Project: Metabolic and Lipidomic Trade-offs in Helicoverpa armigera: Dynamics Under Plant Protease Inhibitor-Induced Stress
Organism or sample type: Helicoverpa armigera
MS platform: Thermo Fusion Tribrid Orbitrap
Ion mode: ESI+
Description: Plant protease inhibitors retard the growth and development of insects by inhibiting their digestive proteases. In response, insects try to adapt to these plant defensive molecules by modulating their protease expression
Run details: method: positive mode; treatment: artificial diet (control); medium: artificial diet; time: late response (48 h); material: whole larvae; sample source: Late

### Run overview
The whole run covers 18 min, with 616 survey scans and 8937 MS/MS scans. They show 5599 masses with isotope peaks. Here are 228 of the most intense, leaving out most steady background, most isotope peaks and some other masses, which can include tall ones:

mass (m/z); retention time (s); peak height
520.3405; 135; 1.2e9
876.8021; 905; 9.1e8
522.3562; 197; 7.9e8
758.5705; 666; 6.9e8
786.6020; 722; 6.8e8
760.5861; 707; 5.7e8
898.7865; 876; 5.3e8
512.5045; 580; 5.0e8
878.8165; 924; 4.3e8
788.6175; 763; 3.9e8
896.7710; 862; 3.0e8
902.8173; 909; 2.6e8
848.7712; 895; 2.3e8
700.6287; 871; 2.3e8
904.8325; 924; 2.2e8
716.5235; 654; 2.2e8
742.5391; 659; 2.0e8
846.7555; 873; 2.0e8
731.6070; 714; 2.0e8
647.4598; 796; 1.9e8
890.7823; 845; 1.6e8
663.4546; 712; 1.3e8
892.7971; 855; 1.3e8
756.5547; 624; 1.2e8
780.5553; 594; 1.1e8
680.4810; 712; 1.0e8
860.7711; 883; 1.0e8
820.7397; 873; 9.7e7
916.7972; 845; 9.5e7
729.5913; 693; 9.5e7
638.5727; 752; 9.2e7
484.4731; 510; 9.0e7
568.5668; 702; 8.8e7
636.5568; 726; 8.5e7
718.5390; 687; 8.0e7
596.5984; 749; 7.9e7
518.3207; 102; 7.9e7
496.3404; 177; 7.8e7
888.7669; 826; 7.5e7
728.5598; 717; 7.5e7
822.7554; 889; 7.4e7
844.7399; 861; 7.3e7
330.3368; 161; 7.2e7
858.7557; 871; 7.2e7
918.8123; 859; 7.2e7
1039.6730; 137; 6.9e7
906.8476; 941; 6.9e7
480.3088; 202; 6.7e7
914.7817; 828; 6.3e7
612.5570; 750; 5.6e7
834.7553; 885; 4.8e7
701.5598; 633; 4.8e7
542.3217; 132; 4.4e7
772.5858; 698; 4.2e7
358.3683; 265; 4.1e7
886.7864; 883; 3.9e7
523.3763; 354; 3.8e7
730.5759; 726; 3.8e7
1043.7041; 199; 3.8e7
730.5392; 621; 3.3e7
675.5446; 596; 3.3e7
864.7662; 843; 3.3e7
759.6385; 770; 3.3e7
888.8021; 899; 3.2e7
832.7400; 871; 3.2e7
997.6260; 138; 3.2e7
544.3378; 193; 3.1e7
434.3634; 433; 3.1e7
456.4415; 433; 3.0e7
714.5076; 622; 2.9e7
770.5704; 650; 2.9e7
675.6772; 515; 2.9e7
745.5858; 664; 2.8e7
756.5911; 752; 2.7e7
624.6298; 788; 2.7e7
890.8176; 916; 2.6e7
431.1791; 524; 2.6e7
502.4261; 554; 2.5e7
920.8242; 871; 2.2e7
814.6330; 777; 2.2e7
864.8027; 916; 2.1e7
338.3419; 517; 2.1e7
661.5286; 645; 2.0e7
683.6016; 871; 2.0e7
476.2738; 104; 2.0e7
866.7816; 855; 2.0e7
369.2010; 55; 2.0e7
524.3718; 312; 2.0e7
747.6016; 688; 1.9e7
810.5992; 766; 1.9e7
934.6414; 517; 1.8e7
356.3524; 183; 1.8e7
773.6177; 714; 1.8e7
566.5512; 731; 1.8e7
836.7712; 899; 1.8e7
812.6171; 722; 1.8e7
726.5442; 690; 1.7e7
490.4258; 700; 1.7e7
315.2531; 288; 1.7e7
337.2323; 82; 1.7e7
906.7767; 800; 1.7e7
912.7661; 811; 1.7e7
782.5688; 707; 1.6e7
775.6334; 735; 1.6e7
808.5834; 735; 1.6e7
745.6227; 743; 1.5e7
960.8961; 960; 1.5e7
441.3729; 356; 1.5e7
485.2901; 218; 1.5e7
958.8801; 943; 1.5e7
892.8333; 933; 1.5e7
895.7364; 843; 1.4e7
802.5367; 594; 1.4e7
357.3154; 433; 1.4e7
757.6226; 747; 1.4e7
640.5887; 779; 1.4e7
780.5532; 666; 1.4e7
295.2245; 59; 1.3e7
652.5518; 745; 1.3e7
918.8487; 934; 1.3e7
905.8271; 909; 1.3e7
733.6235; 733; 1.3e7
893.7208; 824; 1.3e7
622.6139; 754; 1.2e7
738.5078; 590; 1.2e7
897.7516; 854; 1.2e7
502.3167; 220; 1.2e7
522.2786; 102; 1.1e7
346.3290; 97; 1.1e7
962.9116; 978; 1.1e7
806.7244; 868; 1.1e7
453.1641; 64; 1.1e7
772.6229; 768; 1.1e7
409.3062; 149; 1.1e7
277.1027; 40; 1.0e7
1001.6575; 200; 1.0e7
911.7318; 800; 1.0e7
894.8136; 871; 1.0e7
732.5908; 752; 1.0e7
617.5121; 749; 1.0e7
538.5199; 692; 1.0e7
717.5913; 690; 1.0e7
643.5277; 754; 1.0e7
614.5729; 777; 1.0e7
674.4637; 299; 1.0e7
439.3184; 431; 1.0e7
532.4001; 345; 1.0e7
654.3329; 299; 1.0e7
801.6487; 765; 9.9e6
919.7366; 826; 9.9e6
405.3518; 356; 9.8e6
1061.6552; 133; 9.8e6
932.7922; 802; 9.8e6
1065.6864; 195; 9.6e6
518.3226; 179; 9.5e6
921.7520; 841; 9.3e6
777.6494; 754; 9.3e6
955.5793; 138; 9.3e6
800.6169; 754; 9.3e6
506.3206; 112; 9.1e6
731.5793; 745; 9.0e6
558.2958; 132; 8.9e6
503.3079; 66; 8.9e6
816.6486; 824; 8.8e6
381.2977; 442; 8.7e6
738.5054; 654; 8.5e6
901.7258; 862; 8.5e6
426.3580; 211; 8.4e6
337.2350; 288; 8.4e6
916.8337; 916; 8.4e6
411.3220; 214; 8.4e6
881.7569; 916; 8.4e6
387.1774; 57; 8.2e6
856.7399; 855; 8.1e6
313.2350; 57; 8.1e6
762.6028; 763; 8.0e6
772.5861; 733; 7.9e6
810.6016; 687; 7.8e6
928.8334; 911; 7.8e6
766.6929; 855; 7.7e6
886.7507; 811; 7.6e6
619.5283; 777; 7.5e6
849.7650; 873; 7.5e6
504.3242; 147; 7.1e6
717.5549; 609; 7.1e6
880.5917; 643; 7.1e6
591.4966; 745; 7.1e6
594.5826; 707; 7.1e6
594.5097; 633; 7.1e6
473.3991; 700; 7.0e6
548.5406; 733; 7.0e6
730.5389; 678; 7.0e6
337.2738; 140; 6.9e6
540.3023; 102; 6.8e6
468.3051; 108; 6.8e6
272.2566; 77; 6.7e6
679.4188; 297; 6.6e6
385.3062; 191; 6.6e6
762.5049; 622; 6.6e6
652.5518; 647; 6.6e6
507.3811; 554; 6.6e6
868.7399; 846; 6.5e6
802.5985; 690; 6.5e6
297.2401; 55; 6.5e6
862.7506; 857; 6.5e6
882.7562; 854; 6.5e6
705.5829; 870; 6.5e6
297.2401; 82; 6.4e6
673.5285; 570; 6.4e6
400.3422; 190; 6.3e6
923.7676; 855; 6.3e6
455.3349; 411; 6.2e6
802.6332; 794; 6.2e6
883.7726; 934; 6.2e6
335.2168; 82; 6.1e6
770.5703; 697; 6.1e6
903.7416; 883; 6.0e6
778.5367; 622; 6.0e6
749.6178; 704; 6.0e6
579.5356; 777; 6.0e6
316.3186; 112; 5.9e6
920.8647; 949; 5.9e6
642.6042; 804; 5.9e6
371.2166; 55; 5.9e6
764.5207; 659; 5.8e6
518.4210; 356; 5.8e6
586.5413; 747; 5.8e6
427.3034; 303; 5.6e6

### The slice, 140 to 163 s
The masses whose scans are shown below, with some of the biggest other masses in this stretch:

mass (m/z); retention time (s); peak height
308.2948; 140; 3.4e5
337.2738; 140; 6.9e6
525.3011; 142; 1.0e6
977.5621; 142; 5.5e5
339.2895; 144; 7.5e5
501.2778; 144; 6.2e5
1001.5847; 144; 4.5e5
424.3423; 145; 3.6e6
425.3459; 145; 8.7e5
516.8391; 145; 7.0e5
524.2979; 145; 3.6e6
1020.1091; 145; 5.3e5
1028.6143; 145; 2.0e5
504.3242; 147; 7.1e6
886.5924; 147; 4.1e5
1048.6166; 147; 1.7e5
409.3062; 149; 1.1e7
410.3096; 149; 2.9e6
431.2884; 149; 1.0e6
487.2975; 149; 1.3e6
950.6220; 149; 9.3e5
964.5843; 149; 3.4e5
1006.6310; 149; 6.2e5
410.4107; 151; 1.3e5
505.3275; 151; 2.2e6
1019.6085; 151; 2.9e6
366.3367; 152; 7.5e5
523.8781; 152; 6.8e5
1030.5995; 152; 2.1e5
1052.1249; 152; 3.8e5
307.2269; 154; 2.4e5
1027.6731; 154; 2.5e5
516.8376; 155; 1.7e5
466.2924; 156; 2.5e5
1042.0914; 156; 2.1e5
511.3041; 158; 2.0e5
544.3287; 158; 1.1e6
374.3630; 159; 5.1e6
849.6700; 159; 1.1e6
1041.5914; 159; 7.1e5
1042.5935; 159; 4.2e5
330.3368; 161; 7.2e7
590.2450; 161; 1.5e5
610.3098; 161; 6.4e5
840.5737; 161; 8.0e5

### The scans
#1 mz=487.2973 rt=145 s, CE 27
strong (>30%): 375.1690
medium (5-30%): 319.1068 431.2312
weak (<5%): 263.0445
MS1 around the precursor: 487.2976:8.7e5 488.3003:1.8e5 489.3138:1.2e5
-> [M+H]+ of C29H43O4P; best candidate, uncertain: CC(C)(C)c1cc2c(c(C(C)(C)C)c1)OP(=O)(O)Oc1c(cc(C(C)(C)C)cc1C(C)(C)C)C2. Estimated probability 0.54. Likely class: Organic phosphoric acids and derivatives.
Peak assignments: 319.1068 = C17H20O4P+ | 375.1690 = C21H28O4P+ | 431.2312 = C25H36O4P+
Candidates for C29H43O4P [M+H]+, with the chance of each: CC(C)(C)c1cc2c(c(C(C)(C)C)c1)OP(=O)(O)Oc1c(cc(C(C)(C)C)cc1C(C)(C)C)C2: 0.54 | CC(C)(C)c1ccc2c(C(C)(C)C)c1Cc1c(C(C)(C)C)ccc(c1C(C)(C)C)OP(=O)(O)O2: 0.04 | COP1(=O)Oc2c(cc(C(C)(C)C)cc2C(C)(C)C)-c2cc(C(C)(C)C)cc(C(C)(C)C)c2O1: 0.04 | CC(C)(C)c1cc2c(c(C(C)(C)C)c1)Cc1c(cc(C(C)(C)C)cc1C(C)(C)C)OP(=O)(O)O2: 0.04 | other: 0.34

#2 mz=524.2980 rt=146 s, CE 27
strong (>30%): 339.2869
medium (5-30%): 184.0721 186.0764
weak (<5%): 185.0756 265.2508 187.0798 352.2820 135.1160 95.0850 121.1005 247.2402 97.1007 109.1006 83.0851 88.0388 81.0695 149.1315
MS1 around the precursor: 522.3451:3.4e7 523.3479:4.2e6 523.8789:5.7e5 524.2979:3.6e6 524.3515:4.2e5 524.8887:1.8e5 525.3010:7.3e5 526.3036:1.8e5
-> Ion formula C24H47NO9P+; adduct and structure open. Estimated probability 1.00. Likely class: Glycerophospholipids.
Peak assignments: 184.0721 = C5H15NO4P+ | 339.2869 = C21H39O3+

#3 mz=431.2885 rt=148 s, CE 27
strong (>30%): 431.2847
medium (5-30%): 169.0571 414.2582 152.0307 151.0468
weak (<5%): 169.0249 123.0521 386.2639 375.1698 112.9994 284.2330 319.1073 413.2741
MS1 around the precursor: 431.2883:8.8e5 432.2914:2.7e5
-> Likely formula C23H40N2O4 ([M+Na]+, ion C23H40N2NaO4+). Estimated probability 0.98. Likely class: Carboxylic acids and derivatives.
Peak assignments: 123.0521 = C4H8N2NaO+ | 151.0468 = C5H8N2NaO2+ | 152.0307 = C5H7NNaO3+ | 169.0571 = C5H10N2NaO3+ | 284.2330 = C18H31NNa+ | 386.2639 = C22H37NNaO3+ | 413.2741 = C23H38N2NaO3+ | 414.2582 = C23H37NNaO4+ | 431.2847 = C23H40N2NaO4+ (precursor)

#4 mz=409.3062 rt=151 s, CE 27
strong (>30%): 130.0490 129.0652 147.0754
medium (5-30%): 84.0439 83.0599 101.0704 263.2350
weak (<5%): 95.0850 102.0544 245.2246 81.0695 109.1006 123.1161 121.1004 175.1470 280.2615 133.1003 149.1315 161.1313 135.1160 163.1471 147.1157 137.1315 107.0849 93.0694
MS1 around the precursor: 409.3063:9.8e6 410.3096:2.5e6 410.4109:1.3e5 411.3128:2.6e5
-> Elutes with scan 3, and the two masses fit one molecule, C23H40N2O4, as [M+Na]+ there and [M+H]+ here. The ion is then C23H41N2O4+.
Peak assignments: 83.0599 = C4H7N2+ | 84.0439 = C4H6NO+ | 95.0850 = C7H11+ | 101.0704 = C4H9N2O+ | 102.0544 = C4H8NO2+ | 129.0652 = C5H9N2O2+ | 130.0490 = C5H8NO3+ | 147.0754 = C5H11N2O3+ | 263.2350 = C18H31O+

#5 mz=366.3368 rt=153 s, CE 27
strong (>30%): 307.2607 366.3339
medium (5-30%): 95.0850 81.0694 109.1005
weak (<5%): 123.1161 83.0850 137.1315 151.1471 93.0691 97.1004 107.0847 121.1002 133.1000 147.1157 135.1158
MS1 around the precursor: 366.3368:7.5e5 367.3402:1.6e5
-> Ion formula C23H44NO2+; adduct and structure open. Estimated probability 1.00.
Peak assignments: 81.0694 = C6H9+ | 95.0850 = C7H11+ | 109.1005 = C8H13+ | 123.1161 = C9H15+ | 307.2607 = C20H35O2+ | 366.3339 = C23H44NO2+ (precursor)

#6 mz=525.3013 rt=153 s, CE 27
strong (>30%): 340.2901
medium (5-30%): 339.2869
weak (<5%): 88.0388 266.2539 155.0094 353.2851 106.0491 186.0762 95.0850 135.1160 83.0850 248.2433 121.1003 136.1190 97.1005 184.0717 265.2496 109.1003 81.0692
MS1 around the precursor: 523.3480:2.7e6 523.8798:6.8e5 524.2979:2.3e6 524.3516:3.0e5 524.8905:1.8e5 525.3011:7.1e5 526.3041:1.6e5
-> Ion formula C24H47NO9P+; adduct and structure open. The selected precursor is its M+1 isotope peak.

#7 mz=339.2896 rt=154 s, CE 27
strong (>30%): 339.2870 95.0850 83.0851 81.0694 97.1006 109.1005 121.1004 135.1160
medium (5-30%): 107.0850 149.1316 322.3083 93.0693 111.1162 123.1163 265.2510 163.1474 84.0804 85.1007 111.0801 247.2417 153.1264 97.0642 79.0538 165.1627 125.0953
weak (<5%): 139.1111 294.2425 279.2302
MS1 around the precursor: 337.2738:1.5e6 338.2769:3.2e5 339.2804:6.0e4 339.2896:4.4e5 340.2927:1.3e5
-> Level 4: C21H39O3+.
Peak assignments: 79.0538 = C6H7+ | 81.0694 = C6H9+ | 83.0851 = C6H11+ | 85.1007 = C6H13+ | 93.0693 = C7H9+ | 95.0850 = C7H11+ | 97.0642 = C6H9O+ | 97.1006 = C7H13+ | 107.0850 = C8H11+ | 109.1005 = C8H13+ | 111.0801 = C7H11O+ | 111.1162 = C8H15+ | 121.1004 = C9H13+ | 123.1163 = C9H15+ | 125.0953 = C8H13O+ | 135.1160 = C10H15+ | 139.1111 = C9H15O+ | 149.1316 = C11H17+ | 153.1264 = C10H17O+ | 163.1474 = C12H19+ | 165.1627 = C12H21+ | 265.2510 = C18H33O+ | 279.2302 = C18H31O2+ | 339.2870 = C21H39O3+ (precursor)

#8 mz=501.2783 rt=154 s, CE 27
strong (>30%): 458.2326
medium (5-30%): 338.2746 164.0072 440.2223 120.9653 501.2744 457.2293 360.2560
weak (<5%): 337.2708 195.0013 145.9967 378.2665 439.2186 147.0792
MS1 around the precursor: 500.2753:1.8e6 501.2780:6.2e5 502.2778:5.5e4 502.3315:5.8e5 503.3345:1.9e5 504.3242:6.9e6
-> Ion formula C23H44NNaO7P+; adduct and structure open. The selected precursor is its M+1 isotope peak.

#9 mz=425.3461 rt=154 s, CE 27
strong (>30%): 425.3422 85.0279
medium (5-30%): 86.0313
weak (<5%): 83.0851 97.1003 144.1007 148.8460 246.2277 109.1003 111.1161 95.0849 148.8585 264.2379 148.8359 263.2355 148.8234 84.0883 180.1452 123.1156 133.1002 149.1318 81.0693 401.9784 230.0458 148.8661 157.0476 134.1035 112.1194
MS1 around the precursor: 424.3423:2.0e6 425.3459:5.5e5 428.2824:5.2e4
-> Ion formula C25H46NO4+; adduct and structure open. Estimated probability 0.96. Likely class: Fatty Acyls. The selected precursor is its M+1 isotope peak.

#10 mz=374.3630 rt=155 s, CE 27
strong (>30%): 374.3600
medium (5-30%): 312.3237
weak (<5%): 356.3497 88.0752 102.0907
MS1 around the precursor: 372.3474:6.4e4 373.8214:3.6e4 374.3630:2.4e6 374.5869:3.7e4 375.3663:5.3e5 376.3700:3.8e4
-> Likely formula C22H47NO3 ([M+H]+, ion C22H48NO3+). Estimated probability 0.96.
Peak assignments: 312.3237 = C20H42NO+ | 356.3497 = C22H46NO2+ | 374.3600 = C22H48NO3+ (precursor)
Candidates for C22H47NO3 [M+H]+, with the chance of each: 2-[hexadecyl-[2-(2-hydroxyethoxy)ethyl]amino]ethanol, CCCCCCCCCCCCCCCCN(CCO)CCOCCO: 0.41 | other: 0.59

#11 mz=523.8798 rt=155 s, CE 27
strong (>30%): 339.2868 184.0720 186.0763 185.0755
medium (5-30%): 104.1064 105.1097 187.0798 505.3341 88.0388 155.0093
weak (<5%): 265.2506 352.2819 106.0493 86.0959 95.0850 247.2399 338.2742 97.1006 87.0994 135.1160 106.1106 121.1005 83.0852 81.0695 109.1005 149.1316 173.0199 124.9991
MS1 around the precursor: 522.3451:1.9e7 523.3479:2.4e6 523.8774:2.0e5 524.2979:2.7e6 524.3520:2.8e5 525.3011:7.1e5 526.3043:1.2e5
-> Small ions: 104.1064 C5H14NO+, 88.0388 C3H6NO2+. The spectrum may be mixed.

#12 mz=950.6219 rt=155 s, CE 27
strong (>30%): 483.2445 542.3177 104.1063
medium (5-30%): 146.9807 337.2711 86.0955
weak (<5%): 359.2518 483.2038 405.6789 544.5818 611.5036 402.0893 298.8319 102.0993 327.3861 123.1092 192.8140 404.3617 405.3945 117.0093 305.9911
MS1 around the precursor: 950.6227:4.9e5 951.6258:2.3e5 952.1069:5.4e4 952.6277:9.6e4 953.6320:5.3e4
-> Small ions: 104.1063 C5H14NO+, 86.0955 C5H12N+.

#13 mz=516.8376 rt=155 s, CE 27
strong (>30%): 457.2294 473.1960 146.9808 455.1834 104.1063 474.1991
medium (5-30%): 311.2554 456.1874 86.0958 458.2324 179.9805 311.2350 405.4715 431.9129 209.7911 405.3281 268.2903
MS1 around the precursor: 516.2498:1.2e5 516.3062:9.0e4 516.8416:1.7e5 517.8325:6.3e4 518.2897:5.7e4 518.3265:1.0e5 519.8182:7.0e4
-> Small ions: 104.1063 C5H14NO+, 86.0958 C5H12N+. The spectrum may be mixed.

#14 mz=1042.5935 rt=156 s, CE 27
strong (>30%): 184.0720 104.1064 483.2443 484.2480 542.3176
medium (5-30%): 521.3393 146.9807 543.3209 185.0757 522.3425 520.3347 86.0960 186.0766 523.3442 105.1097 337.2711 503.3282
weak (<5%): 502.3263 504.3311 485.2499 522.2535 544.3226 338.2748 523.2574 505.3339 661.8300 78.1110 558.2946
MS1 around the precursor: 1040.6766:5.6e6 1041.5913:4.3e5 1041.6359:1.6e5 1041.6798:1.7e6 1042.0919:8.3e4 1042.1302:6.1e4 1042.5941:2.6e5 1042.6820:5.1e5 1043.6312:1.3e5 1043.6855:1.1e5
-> Small ions: 104.1064 C5H14NO+, 86.0960 C5H12N+. The spectrum may be mixed.

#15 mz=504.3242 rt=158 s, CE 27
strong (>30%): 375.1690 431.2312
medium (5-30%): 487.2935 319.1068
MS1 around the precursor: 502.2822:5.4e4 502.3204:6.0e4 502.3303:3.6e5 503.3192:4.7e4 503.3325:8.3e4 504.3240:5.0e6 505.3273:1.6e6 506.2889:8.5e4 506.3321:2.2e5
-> This mass peaks at the same time as that of scan 1, and together they fit one molecule, C29H43O4P, as [M+H]+ there and [M+NH4]+ here. That would make the ion C29H47NO4P+.
Peak assignments: 319.1068 = C17H20O4P+ | 375.1690 = C21H28O4P+ | 431.2312 = C25H36O4P+ | 487.2935 = C29H44O4P+
Candidates for C29H43O4P [M+NH4]+, with the chance of each: CC(C)(C)c1cc2c(c(C(C)(C)C)c1)OP(=O)(O)Oc1c(cc(C(C)(C)C)cc1C(C)(C)C)C2: 0.47 | other: 0.53

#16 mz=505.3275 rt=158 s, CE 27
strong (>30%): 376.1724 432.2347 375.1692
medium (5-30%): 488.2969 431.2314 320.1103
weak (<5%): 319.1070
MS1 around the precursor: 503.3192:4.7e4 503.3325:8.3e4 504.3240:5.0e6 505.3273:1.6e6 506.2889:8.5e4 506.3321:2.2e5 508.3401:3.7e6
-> Tentative composition C29H47NO4P+. The selected precursor is its M+1 isotope peak.

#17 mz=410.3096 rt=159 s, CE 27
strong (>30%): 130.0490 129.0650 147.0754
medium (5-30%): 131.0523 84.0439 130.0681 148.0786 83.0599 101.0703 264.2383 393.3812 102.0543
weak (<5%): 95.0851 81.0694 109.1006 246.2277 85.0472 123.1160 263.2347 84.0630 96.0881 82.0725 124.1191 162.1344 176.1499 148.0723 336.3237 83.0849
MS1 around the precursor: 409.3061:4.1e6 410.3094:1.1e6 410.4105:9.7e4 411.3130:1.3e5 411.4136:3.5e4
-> Likely formula C23H40N2O4 ([M+H]+, ion C23H41N2O4+). Estimated probability 0.84. Likely class: Carboxylic acids and derivatives. The selected precursor is its M+1 isotope peak.

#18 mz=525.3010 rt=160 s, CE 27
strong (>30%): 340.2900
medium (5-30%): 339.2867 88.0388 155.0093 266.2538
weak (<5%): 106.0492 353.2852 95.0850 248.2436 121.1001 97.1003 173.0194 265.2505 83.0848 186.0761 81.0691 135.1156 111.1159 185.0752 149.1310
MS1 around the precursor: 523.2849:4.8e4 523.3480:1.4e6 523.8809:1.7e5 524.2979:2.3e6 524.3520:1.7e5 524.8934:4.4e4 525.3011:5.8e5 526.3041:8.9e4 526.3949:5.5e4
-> Ion formula C24H47NO9P+; adduct and structure open. The selected precursor is its M+1 isotope peak.

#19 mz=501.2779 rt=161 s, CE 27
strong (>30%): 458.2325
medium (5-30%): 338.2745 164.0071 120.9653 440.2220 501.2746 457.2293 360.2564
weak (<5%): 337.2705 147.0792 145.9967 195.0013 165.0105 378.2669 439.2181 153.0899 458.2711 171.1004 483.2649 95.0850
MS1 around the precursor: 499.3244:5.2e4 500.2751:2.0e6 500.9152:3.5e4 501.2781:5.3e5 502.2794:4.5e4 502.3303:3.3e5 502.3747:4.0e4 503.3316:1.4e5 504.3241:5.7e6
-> Ion formula C23H44NNaO7P+; adduct and structure open. The selected precursor is its M+1 isotope peak.

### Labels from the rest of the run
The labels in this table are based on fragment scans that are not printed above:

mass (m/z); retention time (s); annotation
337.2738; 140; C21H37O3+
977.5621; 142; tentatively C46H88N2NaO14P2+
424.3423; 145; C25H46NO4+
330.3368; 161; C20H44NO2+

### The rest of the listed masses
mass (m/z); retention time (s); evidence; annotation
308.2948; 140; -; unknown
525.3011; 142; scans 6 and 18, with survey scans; probably an isotope peak of 524.2979
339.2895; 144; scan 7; C21H39O3+
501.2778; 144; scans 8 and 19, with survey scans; probably an isotope peak of 500.2753
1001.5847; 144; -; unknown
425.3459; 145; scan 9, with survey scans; probably an isotope peak of 424.3423
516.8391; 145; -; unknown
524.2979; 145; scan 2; C24H47NO9P+
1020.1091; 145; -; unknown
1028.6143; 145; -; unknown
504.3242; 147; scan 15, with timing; probably [M+NH4]+ of the molecule that gives 487.2975 (C29H43O4P), usually a lab contaminant
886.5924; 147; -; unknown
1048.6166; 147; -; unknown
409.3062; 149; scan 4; probably C23H40N2O4 [M+H]+
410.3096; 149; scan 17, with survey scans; probably an isotope peak of 409.3062
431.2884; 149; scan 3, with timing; probably [M+Na]+ of the molecule that gives 409.3062 (C23H40N2O4)
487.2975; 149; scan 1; tentatively CC(C)(C)c1cc2c(c(C(C)(C)C)c1)OP(=O)(O)Oc1c(cc(C(C)(C)C)cc1C(C)(C)C)C2, C29H43O4P [M+H]+, usually a lab contaminant
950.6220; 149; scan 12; unknown
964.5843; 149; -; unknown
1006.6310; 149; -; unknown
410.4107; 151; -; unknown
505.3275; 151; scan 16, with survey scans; probably an isotope peak of 504.3242
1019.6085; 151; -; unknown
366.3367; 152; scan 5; C23H44NO2+
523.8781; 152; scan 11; unknown
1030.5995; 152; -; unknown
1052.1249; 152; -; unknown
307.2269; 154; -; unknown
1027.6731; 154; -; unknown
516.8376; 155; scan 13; unknown
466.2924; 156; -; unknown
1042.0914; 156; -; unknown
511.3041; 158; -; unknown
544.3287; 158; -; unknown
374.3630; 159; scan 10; probably C22H47NO3 [M+H]+
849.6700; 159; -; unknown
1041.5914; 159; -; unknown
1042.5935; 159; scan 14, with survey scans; probably an isotope peak of 1041.5914
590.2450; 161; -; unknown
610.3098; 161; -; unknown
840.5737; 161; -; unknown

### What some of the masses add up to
- At 149 s, 2 masses probably come from one molecule, tentatively CC(C)(C)c1cc2c(c(C(C)(C)C)c1)OP(=O)(O)Oc1c(cc(C(C)(C)C)cc1C(C)(C)C)C2 (C29H43O4P), usually a lab contaminant: 487.2975 [M+H]+ and 504.3242 [M+NH4]+.
- At 149 s, 2 masses probably come from one molecule, C23H40N2O4: 409.3062 [M+H]+ and 431.2884 [M+Na]+.